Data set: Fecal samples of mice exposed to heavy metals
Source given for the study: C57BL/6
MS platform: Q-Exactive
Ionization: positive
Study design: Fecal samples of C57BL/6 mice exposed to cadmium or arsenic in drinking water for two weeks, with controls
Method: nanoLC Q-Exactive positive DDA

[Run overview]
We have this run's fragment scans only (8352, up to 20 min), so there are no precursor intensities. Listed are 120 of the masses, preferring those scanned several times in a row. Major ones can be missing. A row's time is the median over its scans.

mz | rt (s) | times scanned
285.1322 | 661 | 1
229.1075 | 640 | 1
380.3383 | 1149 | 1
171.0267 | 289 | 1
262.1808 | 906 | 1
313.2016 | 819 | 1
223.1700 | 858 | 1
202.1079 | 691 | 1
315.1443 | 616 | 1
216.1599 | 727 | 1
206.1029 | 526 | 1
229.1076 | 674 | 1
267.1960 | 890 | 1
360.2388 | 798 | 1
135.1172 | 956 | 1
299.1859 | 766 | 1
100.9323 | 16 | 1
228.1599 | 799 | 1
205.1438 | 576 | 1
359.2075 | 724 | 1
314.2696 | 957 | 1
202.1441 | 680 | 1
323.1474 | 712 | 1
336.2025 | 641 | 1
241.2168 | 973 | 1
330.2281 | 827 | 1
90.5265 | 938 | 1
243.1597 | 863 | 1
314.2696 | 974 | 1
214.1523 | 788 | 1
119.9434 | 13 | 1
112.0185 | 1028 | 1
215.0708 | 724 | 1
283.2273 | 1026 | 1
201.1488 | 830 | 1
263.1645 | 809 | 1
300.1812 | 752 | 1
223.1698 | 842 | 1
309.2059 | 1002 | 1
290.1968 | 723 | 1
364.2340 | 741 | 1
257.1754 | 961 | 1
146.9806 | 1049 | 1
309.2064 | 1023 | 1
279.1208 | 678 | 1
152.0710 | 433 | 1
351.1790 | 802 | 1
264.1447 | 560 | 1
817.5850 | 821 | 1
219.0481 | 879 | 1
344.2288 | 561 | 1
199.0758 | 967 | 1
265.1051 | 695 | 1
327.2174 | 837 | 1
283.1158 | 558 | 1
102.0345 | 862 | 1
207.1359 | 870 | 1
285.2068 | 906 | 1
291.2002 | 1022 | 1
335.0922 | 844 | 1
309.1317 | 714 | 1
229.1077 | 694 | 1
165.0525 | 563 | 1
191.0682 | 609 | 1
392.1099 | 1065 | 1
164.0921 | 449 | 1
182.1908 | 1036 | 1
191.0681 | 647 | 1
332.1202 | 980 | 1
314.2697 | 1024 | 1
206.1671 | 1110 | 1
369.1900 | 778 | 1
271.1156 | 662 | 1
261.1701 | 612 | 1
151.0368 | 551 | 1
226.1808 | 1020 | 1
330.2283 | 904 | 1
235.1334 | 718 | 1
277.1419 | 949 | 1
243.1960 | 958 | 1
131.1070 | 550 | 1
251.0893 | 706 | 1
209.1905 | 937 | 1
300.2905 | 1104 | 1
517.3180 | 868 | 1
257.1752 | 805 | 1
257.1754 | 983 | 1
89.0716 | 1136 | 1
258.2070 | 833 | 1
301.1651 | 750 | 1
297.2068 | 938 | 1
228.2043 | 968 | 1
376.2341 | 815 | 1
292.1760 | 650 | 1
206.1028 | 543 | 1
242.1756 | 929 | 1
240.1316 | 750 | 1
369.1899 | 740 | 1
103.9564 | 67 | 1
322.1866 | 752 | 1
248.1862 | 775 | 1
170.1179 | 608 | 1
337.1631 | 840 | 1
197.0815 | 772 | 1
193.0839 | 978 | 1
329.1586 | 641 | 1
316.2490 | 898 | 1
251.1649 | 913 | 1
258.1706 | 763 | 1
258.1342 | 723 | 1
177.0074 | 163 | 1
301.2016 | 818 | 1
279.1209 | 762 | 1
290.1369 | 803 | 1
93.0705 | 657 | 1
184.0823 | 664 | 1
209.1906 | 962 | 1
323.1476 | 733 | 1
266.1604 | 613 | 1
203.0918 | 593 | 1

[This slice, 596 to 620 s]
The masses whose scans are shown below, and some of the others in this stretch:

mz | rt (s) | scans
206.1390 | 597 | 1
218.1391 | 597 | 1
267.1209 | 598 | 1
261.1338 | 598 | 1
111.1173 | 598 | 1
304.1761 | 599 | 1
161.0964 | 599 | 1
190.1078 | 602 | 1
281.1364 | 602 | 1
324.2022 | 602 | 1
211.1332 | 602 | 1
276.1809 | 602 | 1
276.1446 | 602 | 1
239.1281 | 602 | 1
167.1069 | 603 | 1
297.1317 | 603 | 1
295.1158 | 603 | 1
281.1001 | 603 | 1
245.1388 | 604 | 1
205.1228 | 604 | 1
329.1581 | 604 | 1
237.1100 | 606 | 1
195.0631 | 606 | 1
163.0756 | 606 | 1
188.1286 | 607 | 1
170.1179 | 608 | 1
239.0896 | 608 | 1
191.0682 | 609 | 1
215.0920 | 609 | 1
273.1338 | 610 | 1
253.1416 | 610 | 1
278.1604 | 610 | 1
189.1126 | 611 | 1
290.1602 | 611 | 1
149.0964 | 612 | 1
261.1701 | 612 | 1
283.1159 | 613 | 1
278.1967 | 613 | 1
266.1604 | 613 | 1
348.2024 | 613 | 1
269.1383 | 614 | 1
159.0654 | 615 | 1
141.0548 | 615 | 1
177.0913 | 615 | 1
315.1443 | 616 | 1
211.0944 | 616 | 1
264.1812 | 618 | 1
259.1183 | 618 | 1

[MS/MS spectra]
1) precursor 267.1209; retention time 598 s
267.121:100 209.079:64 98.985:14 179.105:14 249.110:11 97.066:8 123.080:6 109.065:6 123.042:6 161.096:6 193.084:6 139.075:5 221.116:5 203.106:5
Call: Tentative composition C12H20NaO5+. Confidence 0.70.
Peak formulas, by exact mass:
- m/z 267.121 C12H20NaO5+ (precursor)
- m/z 249.110 C12H18NaO4+ (loss of H2O)
- m/z 221.116 C11H18NaO3+ (loss of CH2O2)
- m/z 209.079 C9H14NaO4+ (loss of C3H6O)
- m/z 203.106 C11H16NaO2+ (loss of CH2O2 + H2O)
- m/z 193.084 C9H14NaO3+ (loss of C3H6O2)
- m/z 179.105 C9H16NaO2+ (loss of C3H4O3)
- m/z 139.075 C8H11O2+ (loss of C4H9NaO3)
- m/z 123.042 C5H8NaO2+ (loss of C7H12O3)
- m/z 109.065 C7H9O+ (loss of C5H11NaO4)
- m/z 97.066 C6H9O+ (loss of C6H11NaO4)

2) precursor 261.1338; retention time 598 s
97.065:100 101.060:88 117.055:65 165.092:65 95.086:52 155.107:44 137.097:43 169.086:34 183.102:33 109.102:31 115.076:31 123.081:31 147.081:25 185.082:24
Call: Ion formula C12H21O6+; adduct and structure open. Confidence 0.97.
Peak formulas, by exact mass:
- m/z 185.082 C9H13O4+ (loss of C3H8O2)
- m/z 183.102 C10H15O3+ (loss of C2H6O3)
- m/z 169.086 C9H13O3+ (loss of C3H8O3)
- m/z 165.092 C10H13O2+
- m/z 155.107 C9H15O2+ (loss of C3H6O4)
- m/z 147.081 C10H11O+
- m/z 137.097 C9H13O+ (loss of C3H8O5)
- m/z 117.055 C5H9O3+ (loss of C7H12O3)
- m/z 115.076 C6H11O2+ (loss of C6H10O4)
- m/z 109.102 C8H13+ (loss of C4H8O6)
- m/z 101.060 C5H9O2+ (loss of C7H12O4)
- m/z 97.065 C6H9O+ (loss of C6H12O5)
- m/z 95.086 C7H11+ (loss of C5H10O6)

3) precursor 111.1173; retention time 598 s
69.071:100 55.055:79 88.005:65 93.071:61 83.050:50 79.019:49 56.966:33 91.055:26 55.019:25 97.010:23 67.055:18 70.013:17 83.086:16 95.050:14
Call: Ion formula C8H15+; adduct and structure open.

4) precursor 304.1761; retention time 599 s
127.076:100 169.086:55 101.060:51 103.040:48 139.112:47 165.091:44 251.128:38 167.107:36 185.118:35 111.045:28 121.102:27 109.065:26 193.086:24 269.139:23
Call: C14H26NO6+; most likely C14H22O6 as [M+NH4]+. No structure assigned. Confidence 0.96.
Peak formulas, by exact mass:
- m/z 269.139 C14H21O5+ (loss of H2O + NH3)
- m/z 251.128 C14H19O4+ (loss of 2 H2O + NH3)
- m/z 193.086 C11H13O3+
- m/z 185.118 C10H17O3+ (loss of C4H9NO3)
- m/z 169.086 C9H13O3+ (loss of C5H13NO3)
- m/z 167.107 C10H15O2+ (loss of C4H11NO4)
- m/z 165.091 C10H13O2+
- m/z 139.112 C9H15O+ (loss of C5H11NO5)
- m/z 127.076 C7H11O2+ (loss of C7H15NO4)
- m/z 121.102 C9H13+ (loss of C5H13NO6)
- m/z 111.045 C6H7O2+ (loss of C8H19NO4)
- m/z 109.065 C7H9O+ (loss of C7H17NO5)
- m/z 103.040 C4H7O3+
- m/z 101.060 C5H9O2+

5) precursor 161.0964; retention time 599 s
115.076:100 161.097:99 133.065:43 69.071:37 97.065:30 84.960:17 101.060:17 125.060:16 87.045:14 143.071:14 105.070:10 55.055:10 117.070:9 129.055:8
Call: Ion formula C11H13O+; adduct and structure open.

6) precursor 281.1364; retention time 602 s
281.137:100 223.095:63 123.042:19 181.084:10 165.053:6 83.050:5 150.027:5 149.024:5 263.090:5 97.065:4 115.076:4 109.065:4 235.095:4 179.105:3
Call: C13H22NaO5+; most likely C13H22O5 as [M+Na]+. No structure assigned. Confidence 0.84.
Peak formulas, by exact mass:
- m/z 281.137 C13H22NaO5+ (precursor)
- m/z 235.095 C11H16NaO4+ (loss of C2H6O)
- m/z 223.095 C10H16NaO4+ (loss of C3H6O)
- m/z 181.084 C8H14NaO3+ (loss of C5H8O2)
- m/z 179.105 C9H16NaO2+ (loss of C4H6O3)
- m/z 165.053 C7H10NaO3+ (loss of C6H12O2)
- m/z 123.042 C5H8NaO2+ (loss of C8H14O3)
- m/z 115.076 C6H11O2+ (loss of C7H11NaO3)
- m/z 109.065 C7H9O+ (loss of C6H13NaO4)
- m/z 97.065 C6H9O+ (loss of C7H13NaO4)
- m/z 83.050 C5H7O+ (loss of C8H15NaO4)

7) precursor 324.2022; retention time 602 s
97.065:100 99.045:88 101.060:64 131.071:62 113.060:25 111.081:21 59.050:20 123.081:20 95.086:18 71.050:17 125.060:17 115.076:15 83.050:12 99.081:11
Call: C14H30NO7+; most likely C14H26O7 as [M+NH4]+. No structure assigned. Confidence 0.91.
Peak formulas, by exact mass:
- m/z 131.071 C6H11O3+ (loss of C8H19NO4)
- m/z 125.060 C7H9O2+
- m/z 115.076 C6H11O2+
- m/z 113.060 C6H9O2+
- m/z 111.081 C7H11O+
- m/z 101.060 C5H9O2+
- m/z 99.081 C6H11O+
- m/z 99.045 C5H7O2+
- m/z 97.065 C6H9O+
- m/z 95.086 C7H11+
- m/z 83.050 C5H7O+
- m/z 71.050 C4H7O+
- m/z 59.050 C3H7O+

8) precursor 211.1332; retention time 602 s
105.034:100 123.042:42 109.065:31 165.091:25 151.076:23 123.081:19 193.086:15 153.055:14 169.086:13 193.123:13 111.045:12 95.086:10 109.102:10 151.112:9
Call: C12H19O3+; most likely C12H18O3 as [M+H]+. No structure assigned. Confidence 0.85.
Peak formulas, by exact mass:
- m/z 193.123 C12H17O2+ (loss of H2O)
- m/z 169.086 C9H13O3+ (loss of C3H6)
- m/z 165.091 C10H13O2+ (loss of C2H6O)
- m/z 153.055 C8H9O3+ (loss of C4H10)
- m/z 151.112 C10H15O+ (loss of C2H4O2)
- m/z 151.076 C9H11O2+ (loss of C3H8O)
- m/z 111.045 C6H7O2+ (loss of C6H12O)
- m/z 109.102 C8H13+ (loss of C4H6O3)
- m/z 109.065 C7H9O+ (loss of C5H10O2)
- m/z 105.034 C7H5O+
- m/z 95.086 C7H11+ (loss of C5H8O3)

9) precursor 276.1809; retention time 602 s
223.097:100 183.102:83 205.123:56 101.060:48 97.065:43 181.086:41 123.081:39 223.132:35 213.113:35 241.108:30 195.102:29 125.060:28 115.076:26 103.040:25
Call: Tentative composition C13H26NO5+. Confidence 0.61.
Peak formulas, by exact mass:
- m/z 213.113 C11H17O4+
- m/z 205.123 C13H17O2+
- m/z 195.102 C11H15O3+
- m/z 183.102 C10H15O3+
- m/z 181.086 C10H13O3+
- m/z 125.060 C7H9O2+
- m/z 115.076 C6H11O2+ (loss of C7H15NO3)
- m/z 103.040 C4H7O3+ (loss of C9H19NO2)
- m/z 101.060 C5H9O2+ (loss of C8H17NO3)
- m/z 97.065 C6H9O+ (loss of C7H17NO4)

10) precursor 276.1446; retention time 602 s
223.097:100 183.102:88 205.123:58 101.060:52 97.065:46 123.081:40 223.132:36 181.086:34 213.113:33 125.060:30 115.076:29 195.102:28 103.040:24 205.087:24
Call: C12H22NO6+; most likely C12H18O6 as [M+NH4]+. No structure assigned. Confidence 0.96.
Peak formulas, by exact mass:
- m/z 223.097 C12H15O4+ (loss of 2 H2O + NH3)
- m/z 213.113 C11H17O4+ (loss of CH5NO2)
- m/z 205.087 C12H13O3+
- m/z 195.102 C11H15O3+
- m/z 183.102 C10H15O3+ (loss of C2H7NO3)
- m/z 181.086 C10H13O3+
- m/z 125.060 C7H9O2+ (loss of C5H13NO4)
- m/z 115.076 C6H11O2+ (loss of C6H11NO4)
- m/z 103.040 C4H7O3+ (loss of C8H15NO3)
- m/z 101.060 C5H9O2+ (loss of C7H13NO4)
- m/z 97.065 C6H9O+ (loss of C6H13NO5)

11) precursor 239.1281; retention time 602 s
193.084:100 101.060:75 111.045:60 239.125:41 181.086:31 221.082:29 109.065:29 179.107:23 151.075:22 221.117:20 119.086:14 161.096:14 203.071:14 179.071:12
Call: C13H19O4+; most likely C13H18O4 as [M+H]+. No structure assigned. Confidence 0.84.
Peak formulas, by exact mass:
- m/z 181.086 C10H13O3+ (loss of C3H6O)
- m/z 179.107 C11H15O2+ (loss of C2H4O2)
- m/z 179.071 C10H11O3+ (loss of C3H8O)
- m/z 161.096 C11H13O+ (loss of C2H6O3)
- m/z 151.075 C9H11O2+ (loss of C4H8O2)
- m/z 119.086 C9H11+ (loss of C4H8O4)
- m/z 111.045 C6H7O2+ (loss of C7H12O2)
- m/z 109.065 C7H9O+ (loss of C6H10O3)
- m/z 101.060 C5H9O2+ (loss of C8H10O2)

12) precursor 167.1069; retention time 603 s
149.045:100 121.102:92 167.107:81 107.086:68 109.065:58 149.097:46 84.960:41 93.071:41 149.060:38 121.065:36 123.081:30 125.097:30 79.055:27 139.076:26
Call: C10H15O2+; most likely C10H14O2 as [M+H]+. No structure assigned. Confidence 0.78.
Peak formulas, by exact mass:
- m/z 167.107 C10H15O2+ (precursor)
- m/z 149.097 C10H13O+ (loss of H2O)
- m/z 139.076 C8H11O2+ (loss of C2H4)
- m/z 125.097 C8H13O+ (loss of C2H2O)
- m/z 121.102 C9H13+ (loss of CH2O2)
- m/z 121.065 C8H9O+ (loss of C2H6O)
- m/z 109.065 C7H9O+ (loss of C3H6O)
- m/z 107.086 C8H11+ (loss of C2H4O2)
- m/z 93.071 C7H9+ (loss of C3H6O2)
- m/z 79.055 C6H7+ (loss of C4H8O2)

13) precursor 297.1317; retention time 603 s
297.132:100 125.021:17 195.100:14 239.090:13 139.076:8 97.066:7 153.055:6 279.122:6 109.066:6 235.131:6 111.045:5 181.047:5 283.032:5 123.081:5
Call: C13H22NaO6+; most likely C13H22O6 as [M+Na]+. No structure assigned. Confidence 0.94.
Peak formulas, by exact mass:
- m/z 297.132 C13H22NaO6+ (precursor)
- m/z 279.122 C13H20NaO5+ (loss of H2O)
- m/z 239.090 C10H16NaO5+ (loss of C3H6O)
- m/z 235.131 C12H20NaO3+ (loss of CH2O3)
- m/z 195.100 C9H16NaO3+ (loss of C4H6O3)
- m/z 181.047 C7H10NaO4+ (loss of C6H12O2)
- m/z 153.055 C8H9O3+
- m/z 139.076 C8H11O2+ (loss of C5H11NaO4)
- m/z 125.021 C4H6NaO3+ (loss of C9H16O3)
- m/z 111.045 C6H7O2+ (loss of C7H15NaO4)
- m/z 109.066 C7H9O+ (loss of C6H13NaO5)
- m/z 97.066 C6H9O+

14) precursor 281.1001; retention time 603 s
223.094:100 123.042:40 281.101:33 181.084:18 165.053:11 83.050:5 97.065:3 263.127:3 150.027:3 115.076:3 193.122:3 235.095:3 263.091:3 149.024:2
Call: C12H18NaO6+; most likely C12H18O6 as [M+Na]+. No structure assigned. Confidence 0.72.
Peak formulas, by exact mass:
- m/z 281.101 C12H18NaO6+ (precursor)
- m/z 223.094 C10H16NaO4+ (loss of C2H2O2)
- m/z 181.084 C8H14NaO3+ (loss of C4H4O3)
- m/z 165.053 C7H10NaO3+ (loss of C5H8O3)
- m/z 123.042 C5H8NaO2+ (loss of C7H10O4)
- m/z 83.050 C5H7O+ (loss of C7H11NaO5)

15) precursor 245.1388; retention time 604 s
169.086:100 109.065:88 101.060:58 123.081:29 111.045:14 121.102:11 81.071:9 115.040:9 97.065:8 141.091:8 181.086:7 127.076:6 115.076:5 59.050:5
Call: Ion formula C12H21O5+; adduct and structure open. Confidence 0.98.
Peak formulas, by exact mass:
- m/z 181.086 C10H13O3+
- m/z 169.086 C9H13O3+ (loss of C3H8O2)
- m/z 141.091 C8H13O2+ (loss of C4H8O3)
- m/z 127.076 C7H11O2+ (loss of C5H10O3)
- m/z 121.102 C9H13+ (loss of C3H8O5)
- m/z 115.076 C6H11O2+ (loss of C6H10O3)
- m/z 115.040 C5H7O3+ (loss of C7H14O2)
- m/z 111.045 C6H7O2+ (loss of C6H14O3)
- m/z 109.065 C7H9O+ (loss of C5H12O4)
- m/z 101.060 C5H9O2+ (loss of C7H12O3)
- m/z 97.065 C6H9O+ (loss of C6H12O4)
- m/z 81.071 C6H9+ (loss of C6H12O5)
- m/z 59.050 C3H7O+ (loss of C9H14O4)

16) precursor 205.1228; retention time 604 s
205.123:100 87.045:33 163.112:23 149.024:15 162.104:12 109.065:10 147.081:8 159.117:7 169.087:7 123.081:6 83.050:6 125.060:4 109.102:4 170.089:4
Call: Ion formula C13H17O2+; adduct and structure open. Confidence 0.99.
Peak formulas, by exact mass:
- m/z 205.123 C13H17O2+ (precursor)
- m/z 163.112 C11H15O+ (loss of C2H2O)
- m/z 162.104 C11H14O+•
- m/z 159.117 C12H15+ (loss of CH2O2)
- m/z 147.081 C10H11O+ (loss of C3H6O)
- m/z 125.060 C7H9O2+ (loss of C6H8)
- m/z 109.102 C8H13+ (loss of C5H4O2)
- m/z 109.065 C7H9O+ (loss of C6H8O)
- m/z 87.045 C4H7O2+ (loss of C9H10)
- m/z 83.050 C5H7O+ (loss of C8H10O)

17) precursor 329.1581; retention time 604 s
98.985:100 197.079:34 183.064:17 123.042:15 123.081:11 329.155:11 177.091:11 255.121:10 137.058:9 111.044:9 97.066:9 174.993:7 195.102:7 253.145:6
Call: Appears at about the same time as scan 7, and the two masses fit one molecule, C14H26O7, as [M+NH4]+ there and [M+Na]+ here. From this scan alone: Candidate ion formulas, none certain: C14H26NaO7+ 0.12. Fragments with one fitting formula: 97.066 C6H9O+.

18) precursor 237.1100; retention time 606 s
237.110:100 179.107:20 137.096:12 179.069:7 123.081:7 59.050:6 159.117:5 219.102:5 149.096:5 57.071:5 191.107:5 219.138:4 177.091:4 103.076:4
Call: Tentative composition C11H18NaO4+. This spectrum alone may not be enough to confirm it. Confidence 0.71.
Peak formulas, by exact mass:
- m/z 237.110 C11H18NaO4+ (precursor)
- m/z 219.102 C11H16NaO3+ (loss of H2O)
- m/z 179.107 C11H15O2+
- m/z 179.069 C8H12NaO3+ (loss of C3H6O)
- m/z 177.091 C11H13O2+
- m/z 149.096 C10H13O+
- m/z 137.096 C9H13O+ (loss of C2H5NaO3)
- m/z 103.076 C5H11O2+ (loss of C6H7NaO2)
- m/z 59.050 C3H7O+ (loss of C8H11NaO3)
- m/z 57.071 C4H9+ (loss of C7H9NaO4)

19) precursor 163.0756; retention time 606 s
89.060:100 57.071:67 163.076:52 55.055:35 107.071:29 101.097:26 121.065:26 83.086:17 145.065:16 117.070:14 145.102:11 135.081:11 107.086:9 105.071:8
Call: Ion formula C10H11O2+; adduct and structure open.

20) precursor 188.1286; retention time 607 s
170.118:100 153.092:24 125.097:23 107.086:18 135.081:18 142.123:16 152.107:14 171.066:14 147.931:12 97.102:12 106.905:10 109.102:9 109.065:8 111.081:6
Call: C9H18NO3+; most likely C9H17NO3 as [M+H]+. No structure assigned. Confidence 0.94.
Chance of each structure for C9H17NO3 [M+H]+:
- 0.52 9-amino-9-oxononanoic acid, NC(=O)CCCCCCCC(=O)O
- 0.07 8-amino-7-oxononanoic acid, CC(N)C(=O)CCCCCC(=O)O
- 0.05 8-amino-2-methyl-8-oxooctanoic acid, CC(CCCCCC(N)=O)C(=O)O
- 0.36 other
Peak formulas, by exact mass:
- m/z 170.118 C9H16NO2+ (loss of H2O)
- m/z 153.092 C9H13O2+ (loss of H2O + NH3)
- m/z 152.107 C9H14NO+ (loss of 2 H2O)
- m/z 142.123 C8H16NO+ (loss of CH2O2)
- m/z 135.081 C9H11O+ (loss of 2 H2O + NH3)
- m/z 125.097 C8H13O+ (loss of CH5NO2)
- m/z 111.081 C7H11O+ (loss of C2H7NO2)
- m/z 109.102 C8H13+ (loss of CH5NO3)
- m/z 109.065 C7H9O+
- m/z 107.086 C8H11+
- m/z 97.102 C7H13+ (loss of C2H5NO3)

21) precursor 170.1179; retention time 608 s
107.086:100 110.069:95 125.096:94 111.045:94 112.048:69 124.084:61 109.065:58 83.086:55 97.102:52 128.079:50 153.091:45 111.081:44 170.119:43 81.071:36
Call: Ion formula C9H16NO2+; adduct and structure open. Confidence 1.00.
Peak formulas, by exact mass:
- m/z 170.119 C9H16NO2+ (precursor)
- m/z 153.091 C9H13O2+ (loss of NH3)
- m/z 125.096 C8H13O+ (loss of CH3NO)
- m/z 111.081 C7H11O+ (loss of C2H5NO)
- m/z 111.045 C6H7O2+ (loss of C3H9N)
- m/z 109.065 C7H9O+ (loss of C2H7NO)
- m/z 107.086 C8H11+ (loss of CH5NO2)
- m/z 97.102 C7H13+ (loss of C2H3NO2)
- m/z 83.086 C6H11+ (loss of C3H5NO2)
- m/z 81.071 C6H9+ (loss of C3H7NO2)

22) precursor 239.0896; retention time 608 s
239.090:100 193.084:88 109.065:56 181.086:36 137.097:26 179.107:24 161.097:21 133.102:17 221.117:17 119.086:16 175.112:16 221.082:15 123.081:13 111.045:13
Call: C10H16NaO5+; most likely C10H16O5 as [M+Na]+. No structure assigned. Confidence 0.86.
Peak formulas, by exact mass:
- m/z 239.090 C10H16NaO5+ (precursor)
- m/z 193.084 C9H14NaO3+ (loss of CH2O2)
- m/z 181.086 C10H13O3+
- m/z 137.097 C9H13O+ (loss of CH3NaO4)
- m/z 119.086 C9H11+
- m/z 111.045 C6H7O2+ (loss of C4H9NaO3)
- m/z 109.065 C7H9O+ (loss of C3H7NaO4)

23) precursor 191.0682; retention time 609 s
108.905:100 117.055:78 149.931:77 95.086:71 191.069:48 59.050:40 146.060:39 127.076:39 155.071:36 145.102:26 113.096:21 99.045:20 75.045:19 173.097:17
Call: Ion formula C9H12NaO3+; adduct and structure open. This ion alone may not settle the call.

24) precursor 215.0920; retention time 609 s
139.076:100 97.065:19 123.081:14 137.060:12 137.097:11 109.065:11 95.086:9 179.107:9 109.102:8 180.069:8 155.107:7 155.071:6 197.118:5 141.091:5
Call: Ion formula C10H15O5+; adduct and structure open. Confidence 0.99.
Peak formulas, by exact mass:
- m/z 155.071 C8H11O3+ (loss of C2H4O2)
- m/z 141.091 C8H13O2+ (loss of C2H2O3)
- m/z 139.076 C8H11O2+ (loss of C2H4O3)
- m/z 137.097 C9H13O+ (loss of CH2O4)
- m/z 137.060 C8H9O2+ (loss of C2H6O3)
- m/z 109.102 C8H13+ (loss of C2H2O5)
- m/z 109.065 C7H9O+ (loss of C3H6O4)
- m/z 97.065 C6H9O+ (loss of C4H6O4)
- m/z 95.086 C7H11+ (loss of C3H4O5)

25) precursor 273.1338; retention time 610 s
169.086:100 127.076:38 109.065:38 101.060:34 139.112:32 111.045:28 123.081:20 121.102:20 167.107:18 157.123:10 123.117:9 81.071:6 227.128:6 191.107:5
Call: C13H21O6+; most likely C13H20O6 as [M+H]+. No structure assigned. Confidence 0.91.
Peak formulas, by exact mass:
- m/z 227.128 C12H19O4+ (loss of CH2O2)
- m/z 191.107 C12H15O2+
- m/z 169.086 C9H13O3+ (loss of C4H8O3)
- m/z 167.107 C10H15O2+ (loss of C3H6O4)
- m/z 157.123 C9H17O2+ (loss of C4H4O4)
- m/z 139.112 C9H15O+ (loss of C4H6O5)
- m/z 127.076 C7H11O2+ (loss of C6H10O4)
- m/z 123.117 C9H15+ (loss of C4H6O6)
- m/z 121.102 C9H13+ (loss of C4H8O6)
- m/z 111.045 C6H7O2+ (loss of C7H14O4)
- m/z 109.065 C7H9O+ (loss of C6H12O5)
- m/z 101.060 C5H9O2+ (loss of C8H12O4)
- m/z 81.071 C6H9+ (loss of C7H12O6)

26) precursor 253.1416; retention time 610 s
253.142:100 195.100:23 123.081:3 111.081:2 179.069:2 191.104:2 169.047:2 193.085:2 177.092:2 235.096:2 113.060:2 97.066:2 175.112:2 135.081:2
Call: C12H22NaO4+; most likely C12H22O4 as [M+Na]+. No structure assigned. Confidence 0.72.
Peak formulas, by exact mass:
- m/z 253.142 C12H22NaO4+ (precursor)
- m/z 195.100 C9H16NaO3+ (loss of C3H6O)
- m/z 193.085 C9H14NaO3+ (loss of C3H8O)
- m/z 191.104 C10H16NaO2+ (loss of C2H6O2)
- m/z 179.069 C8H12NaO3+ (loss of C4H10O)
- m/z 175.112 C12H15O+
- m/z 169.047 C6H10NaO4+ (loss of C6H12)
- m/z 135.081 C9H11O+
- m/z 113.060 C6H9O2+ (loss of C6H13NaO2)
- m/z 111.081 C7H11O+ (loss of C5H11NaO3)
- m/z 97.066 C6H9O+ (loss of C6H13NaO3)

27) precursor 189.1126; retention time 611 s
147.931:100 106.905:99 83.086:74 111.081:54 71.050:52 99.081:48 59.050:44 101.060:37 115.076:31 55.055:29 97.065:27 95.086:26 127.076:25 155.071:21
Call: C9H17O4+; most likely C9H16O4 as [M+H]+. No structure assigned. Confidence 0.82.
Peak formulas, by exact mass:
- m/z 155.071 C8H11O3+
- m/z 127.076 C7H11O2+ (loss of C2H6O2)
- m/z 115.076 C6H11O2+ (loss of C3H6O2)
- m/z 111.081 C7H11O+ (loss of C2H6O3)
- m/z 101.060 C5H9O2+ (loss of C4H8O2)
- m/z 99.081 C6H11O+ (loss of C3H6O3)
- m/z 97.065 C6H9O+ (loss of C3H8O3)
- m/z 95.086 C7H11+ (loss of C2H6O4)
- m/z 83.086 C6H11+ (loss of C3H6O4)
- m/z 71.050 C4H7O+ (loss of C5H10O3)
- m/z 59.050 C3H7O+ (loss of C6H10O3)
- m/z 55.055 C4H7+ (loss of C5H10O4)

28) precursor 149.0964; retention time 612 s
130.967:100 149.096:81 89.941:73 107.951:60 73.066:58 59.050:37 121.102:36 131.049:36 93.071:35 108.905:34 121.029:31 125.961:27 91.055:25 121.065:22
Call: Ion formula C10H13O+; adduct and structure open.

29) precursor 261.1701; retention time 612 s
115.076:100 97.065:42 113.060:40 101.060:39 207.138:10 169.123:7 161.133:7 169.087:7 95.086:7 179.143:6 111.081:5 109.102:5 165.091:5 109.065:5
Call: C13H25O5+; most likely C13H24O5 as [M+H]+. No structure assigned. Confidence 0.85.
Peak formulas, by exact mass:
- m/z 207.138 C13H19O2+ (loss of 3 H2O)
- m/z 169.123 C10H17O2+ (loss of C3H8O3)
- m/z 165.091 C10H13O2+
- m/z 161.133 C12H17+
- m/z 115.076 C6H11O2+ (loss of C7H14O3)
- m/z 113.060 C6H9O2+ (loss of C7H16O3)
- m/z 111.081 C7H11O+ (loss of C6H14O4)
- m/z 109.102 C8H13+ (loss of C5H12O5)
- m/z 109.065 C7H9O+
- m/z 101.060 C5H9O2+ (loss of C8H16O3)
- m/z 97.065 C6H9O+ (loss of C7H16O4)
- m/z 95.086 C7H11+ (loss of C6H14O5)

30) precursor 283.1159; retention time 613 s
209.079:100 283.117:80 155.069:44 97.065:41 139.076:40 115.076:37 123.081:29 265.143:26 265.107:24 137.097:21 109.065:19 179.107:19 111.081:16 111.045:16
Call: Tentative composition C12H20NaO6+. Confidence 0.84.
Chance of each structure for C12H20O6 [M+Na]+:
- 0.19 1-[2,3-bis(2-oxopropoxy)propoxy]propan-2-one, CC(=O)COCC(COCC(C)=O)OCC(C)=O
- 0.10 1,2,3-tripropanoylglycerol, CCC(=O)OCC(COC(=O)CC)OC(=O)CC
- 0.04 CC(=O)OC1C(CO)OC(C)C(C)C1OC(C)=O
- 0.67 other
Peak formulas, by exact mass:
- m/z 283.117 C12H20NaO6+ (precursor)
- m/z 265.107 C12H18NaO5+ (loss of H2O)
- m/z 209.079 C9H14NaO4+ (loss of C3H6O2)
- m/z 179.107 C11H15O2+
- m/z 155.069 C6H12NaO3+ (loss of C6H8O3)
- m/z 139.076 C8H11O2+ (loss of C4H9NaO4)
- m/z 137.097 C9H13O+ (loss of C3H7NaO5)
- m/z 115.076 C6H11O2+ (loss of C6H9NaO4)
- m/z 111.081 C7H11O+ (loss of C5H9NaO5)
- m/z 111.045 C6H7O2+ (loss of C6H13NaO4)
- m/z 109.065 C7H9O+ (loss of C5H11NaO5)
- m/z 97.065 C6H9O+ (loss of C6H11NaO5)

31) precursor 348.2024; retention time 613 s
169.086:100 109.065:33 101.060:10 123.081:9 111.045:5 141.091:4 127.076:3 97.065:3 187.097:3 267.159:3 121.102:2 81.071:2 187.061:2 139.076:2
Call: C16H30NO7+; most likely C16H26O7 as [M+NH4]+. No structure assigned. Confidence 0.97.
Peak formulas, by exact mass:
- m/z 169.086 C9H13O3+ (loss of C7H17NO4)
- m/z 141.091 C8H13O2+
- m/z 111.045 C6H7O2+
- m/z 109.065 C7H9O+
- m/z 101.060 C5H9O2+

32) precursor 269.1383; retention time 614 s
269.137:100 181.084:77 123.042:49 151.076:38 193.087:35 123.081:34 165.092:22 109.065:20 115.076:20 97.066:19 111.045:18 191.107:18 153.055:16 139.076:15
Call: Fragments with one fitting formula: 115.076 C6H11O2+, 109.065 C7H9O+, 97.066 C6H9O+.

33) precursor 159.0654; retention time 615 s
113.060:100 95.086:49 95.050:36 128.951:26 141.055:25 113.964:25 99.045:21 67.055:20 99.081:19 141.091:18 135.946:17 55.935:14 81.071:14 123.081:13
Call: Ion formula C7H11O4+; adduct and structure open. Confidence 0.99.
Peak formulas, by exact mass:
- m/z 141.055 C7H9O3+ (loss of H2O)
- m/z 113.060 C6H9O2+ (loss of CH2O2)
- m/z 99.045 C5H7O2+ (loss of C2H4O2)
- m/z 95.050 C6H7O+ (loss of CH2O2 + H2O)
- m/z 81.071 C6H9+ (loss of CH2O4)
- m/z 67.055 C5H7+ (loss of C2H4O4)

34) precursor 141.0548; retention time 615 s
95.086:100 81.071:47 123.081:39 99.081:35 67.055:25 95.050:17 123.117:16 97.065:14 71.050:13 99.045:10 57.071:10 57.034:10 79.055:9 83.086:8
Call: Ion formula C7H9O3+; adduct and structure open. Much of the strong signal is not assigned to this ion.

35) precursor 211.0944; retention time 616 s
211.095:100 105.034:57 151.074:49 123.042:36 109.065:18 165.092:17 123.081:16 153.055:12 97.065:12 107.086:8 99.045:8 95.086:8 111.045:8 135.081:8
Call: C9H16NaO4+; most likely C9H16O4 as [M+Na]+. No structure assigned. Confidence 0.94.
Peak formulas, by exact mass:
- m/z 211.095 C9H16NaO4+ (precursor)
- m/z 151.074 C7H12NaO2+ (loss of C2H4O2)
- m/z 135.081 C9H11O+
- m/z 123.042 C5H8NaO2+ (loss of C4H8O2)
- m/z 111.045 C6H7O2+
- m/z 109.065 C7H9O+
- m/z 107.086 C8H11+
- m/z 105.034 C7H5O+
- m/z 99.045 C5H7O2+ (loss of C4H9NaO2)
- m/z 97.065 C6H9O+ (loss of C3H7NaO3)
- m/z 95.086 C7H11+ (loss of C2H5NaO4)

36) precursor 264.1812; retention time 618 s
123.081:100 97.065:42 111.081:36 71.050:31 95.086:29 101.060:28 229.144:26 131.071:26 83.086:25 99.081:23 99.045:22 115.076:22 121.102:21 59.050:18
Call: C12H26NO5+; most likely C12H22O5 as [M+NH4]+. No structure assigned. Confidence 0.97.
Peak formulas, by exact mass:
- m/z 229.144 C12H21O4+ (loss of H2O + NH3)
- m/z 131.071 C6H11O3+ (loss of C6H15NO2)
- m/z 121.102 C9H13+
- m/z 115.076 C6H11O2+ (loss of C6H15NO3)
- m/z 111.081 C7H11O+
- m/z 101.060 C5H9O2+ (loss of C7H17NO3)
- m/z 99.081 C6H11O+ (loss of C6H15NO4)
- m/z 99.045 C5H7O2+
- m/z 97.065 C6H9O+
- m/z 95.086 C7H11+
- m/z 83.086 C6H11+ (loss of C6H15NO5)
- m/z 71.050 C4H7O+ (loss of C8H19NO4)
- m/z 59.050 C3H7O+

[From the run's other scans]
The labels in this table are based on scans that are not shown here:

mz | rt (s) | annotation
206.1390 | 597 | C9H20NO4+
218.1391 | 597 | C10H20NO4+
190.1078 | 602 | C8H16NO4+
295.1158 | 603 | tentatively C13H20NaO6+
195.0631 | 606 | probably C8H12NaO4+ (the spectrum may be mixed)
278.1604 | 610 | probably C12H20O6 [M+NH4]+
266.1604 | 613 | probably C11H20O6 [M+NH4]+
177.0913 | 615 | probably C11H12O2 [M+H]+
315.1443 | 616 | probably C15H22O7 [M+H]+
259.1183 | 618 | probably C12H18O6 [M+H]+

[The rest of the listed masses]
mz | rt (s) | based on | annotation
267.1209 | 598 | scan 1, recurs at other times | tentatively C12H20NaO5+ (perhaps background, or a peak's tail)
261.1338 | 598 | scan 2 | C12H21O6+
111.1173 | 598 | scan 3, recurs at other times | probably C8H15+ (perhaps background, or a peak's tail)
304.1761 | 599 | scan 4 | probably C14H22O6 [M+NH4]+
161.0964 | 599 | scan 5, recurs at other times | probably C11H13O+ (perhaps background, or a peak's tail)
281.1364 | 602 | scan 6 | probably C13H22O5 [M+Na]+
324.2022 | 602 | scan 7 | probably C14H26O7 [M+NH4]+
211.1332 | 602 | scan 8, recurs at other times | probably C12H18O3 [M+H]+ (perhaps background, or a peak's tail)
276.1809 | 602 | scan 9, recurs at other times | tentatively C13H26NO5+ (perhaps background, or a peak's tail)
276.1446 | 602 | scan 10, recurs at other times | probably C12H18O6 [M+NH4]+ (perhaps background, or a peak's tail)
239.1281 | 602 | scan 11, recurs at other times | probably C13H18O4 [M+H]+ (perhaps background, or a peak's tail)
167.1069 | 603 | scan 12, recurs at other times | probably C10H14O2 [M+H]+ (perhaps background, or a peak's tail)
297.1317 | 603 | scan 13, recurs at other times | probably C13H22O6 [M+Na]+ (perhaps background, or a peak's tail)
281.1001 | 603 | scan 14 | probably C12H18O6 [M+Na]+
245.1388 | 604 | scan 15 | C12H21O5+
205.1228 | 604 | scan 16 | C13H17O2+
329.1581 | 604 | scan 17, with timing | probably [M+Na]+ of the molecule that gives 324.2022 (C14H26O7)
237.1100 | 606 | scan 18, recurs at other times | tentatively C11H18NaO4+ (perhaps background, or a peak's tail)
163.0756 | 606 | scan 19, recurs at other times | probably C10H11O2+ (perhaps background, or a peak's tail)
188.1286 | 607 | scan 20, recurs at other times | probably C9H17NO3 [M+H]+ (perhaps background, or a peak's tail)
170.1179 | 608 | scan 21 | C9H16NO2+
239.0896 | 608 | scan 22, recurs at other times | probably C10H16O5 [M+Na]+ (perhaps background, or a peak's tail)
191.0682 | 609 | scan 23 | probably C9H12NaO3+, in a PEG-type series, so probably a contaminant
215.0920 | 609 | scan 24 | C10H15O5+
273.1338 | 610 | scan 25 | probably C13H20O6 [M+H]+
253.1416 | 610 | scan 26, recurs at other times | probably C12H22O4 [M+Na]+ (perhaps background, or a peak's tail)
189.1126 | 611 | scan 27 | probably C9H16O4 [M+H]+
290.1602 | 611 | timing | probably [M+NH4]+ of the molecule that gives 273.1338 (C13H20O6)
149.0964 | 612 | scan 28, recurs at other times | probably C10H13O+ (perhaps background, or a peak's tail)
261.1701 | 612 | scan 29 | probably C13H24O5 [M+H]+
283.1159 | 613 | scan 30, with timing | probably [M+Na]+ of the molecule that gives 278.1604 (C12H20O6)
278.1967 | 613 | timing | probably [M+NH4]+ of the molecule that gives 261.1701 (C13H24O5)
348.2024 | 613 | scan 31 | probably C16H26O7 [M+NH4]+
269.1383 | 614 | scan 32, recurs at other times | unlabelled (perhaps background, or a peak's tail)
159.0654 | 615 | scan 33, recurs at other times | C7H11O4+ (perhaps background, or a peak's tail)
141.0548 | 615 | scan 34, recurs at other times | probably C7H9O3+ (the spectrum may be mixed) (perhaps background, or a peak's tail)
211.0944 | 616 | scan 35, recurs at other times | probably C9H16O4 [M+Na]+ (perhaps background, or a peak's tail)
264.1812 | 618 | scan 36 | probably C12H22O5 [M+NH4]+

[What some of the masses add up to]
- At 602 s, 2 masses probably come from one molecule, C14H26O7: 324.2022 [M+NH4]+ and 329.1581 [M+Na]+.
- At 610 s, 2 masses probably come from one molecule, C13H20O6: 273.1338 [M+H]+ and 290.1602 [M+NH4]+.
- At 610 s, 2 masses probably come from one molecule, C12H20O6: 278.1604 [M+NH4]+ and 283.1159 [M+Na]+.
- At 612 s, 2 masses probably come from one molecule, C13H24O5: 261.1701 [M+H]+ and 278.1967 [M+NH4]+.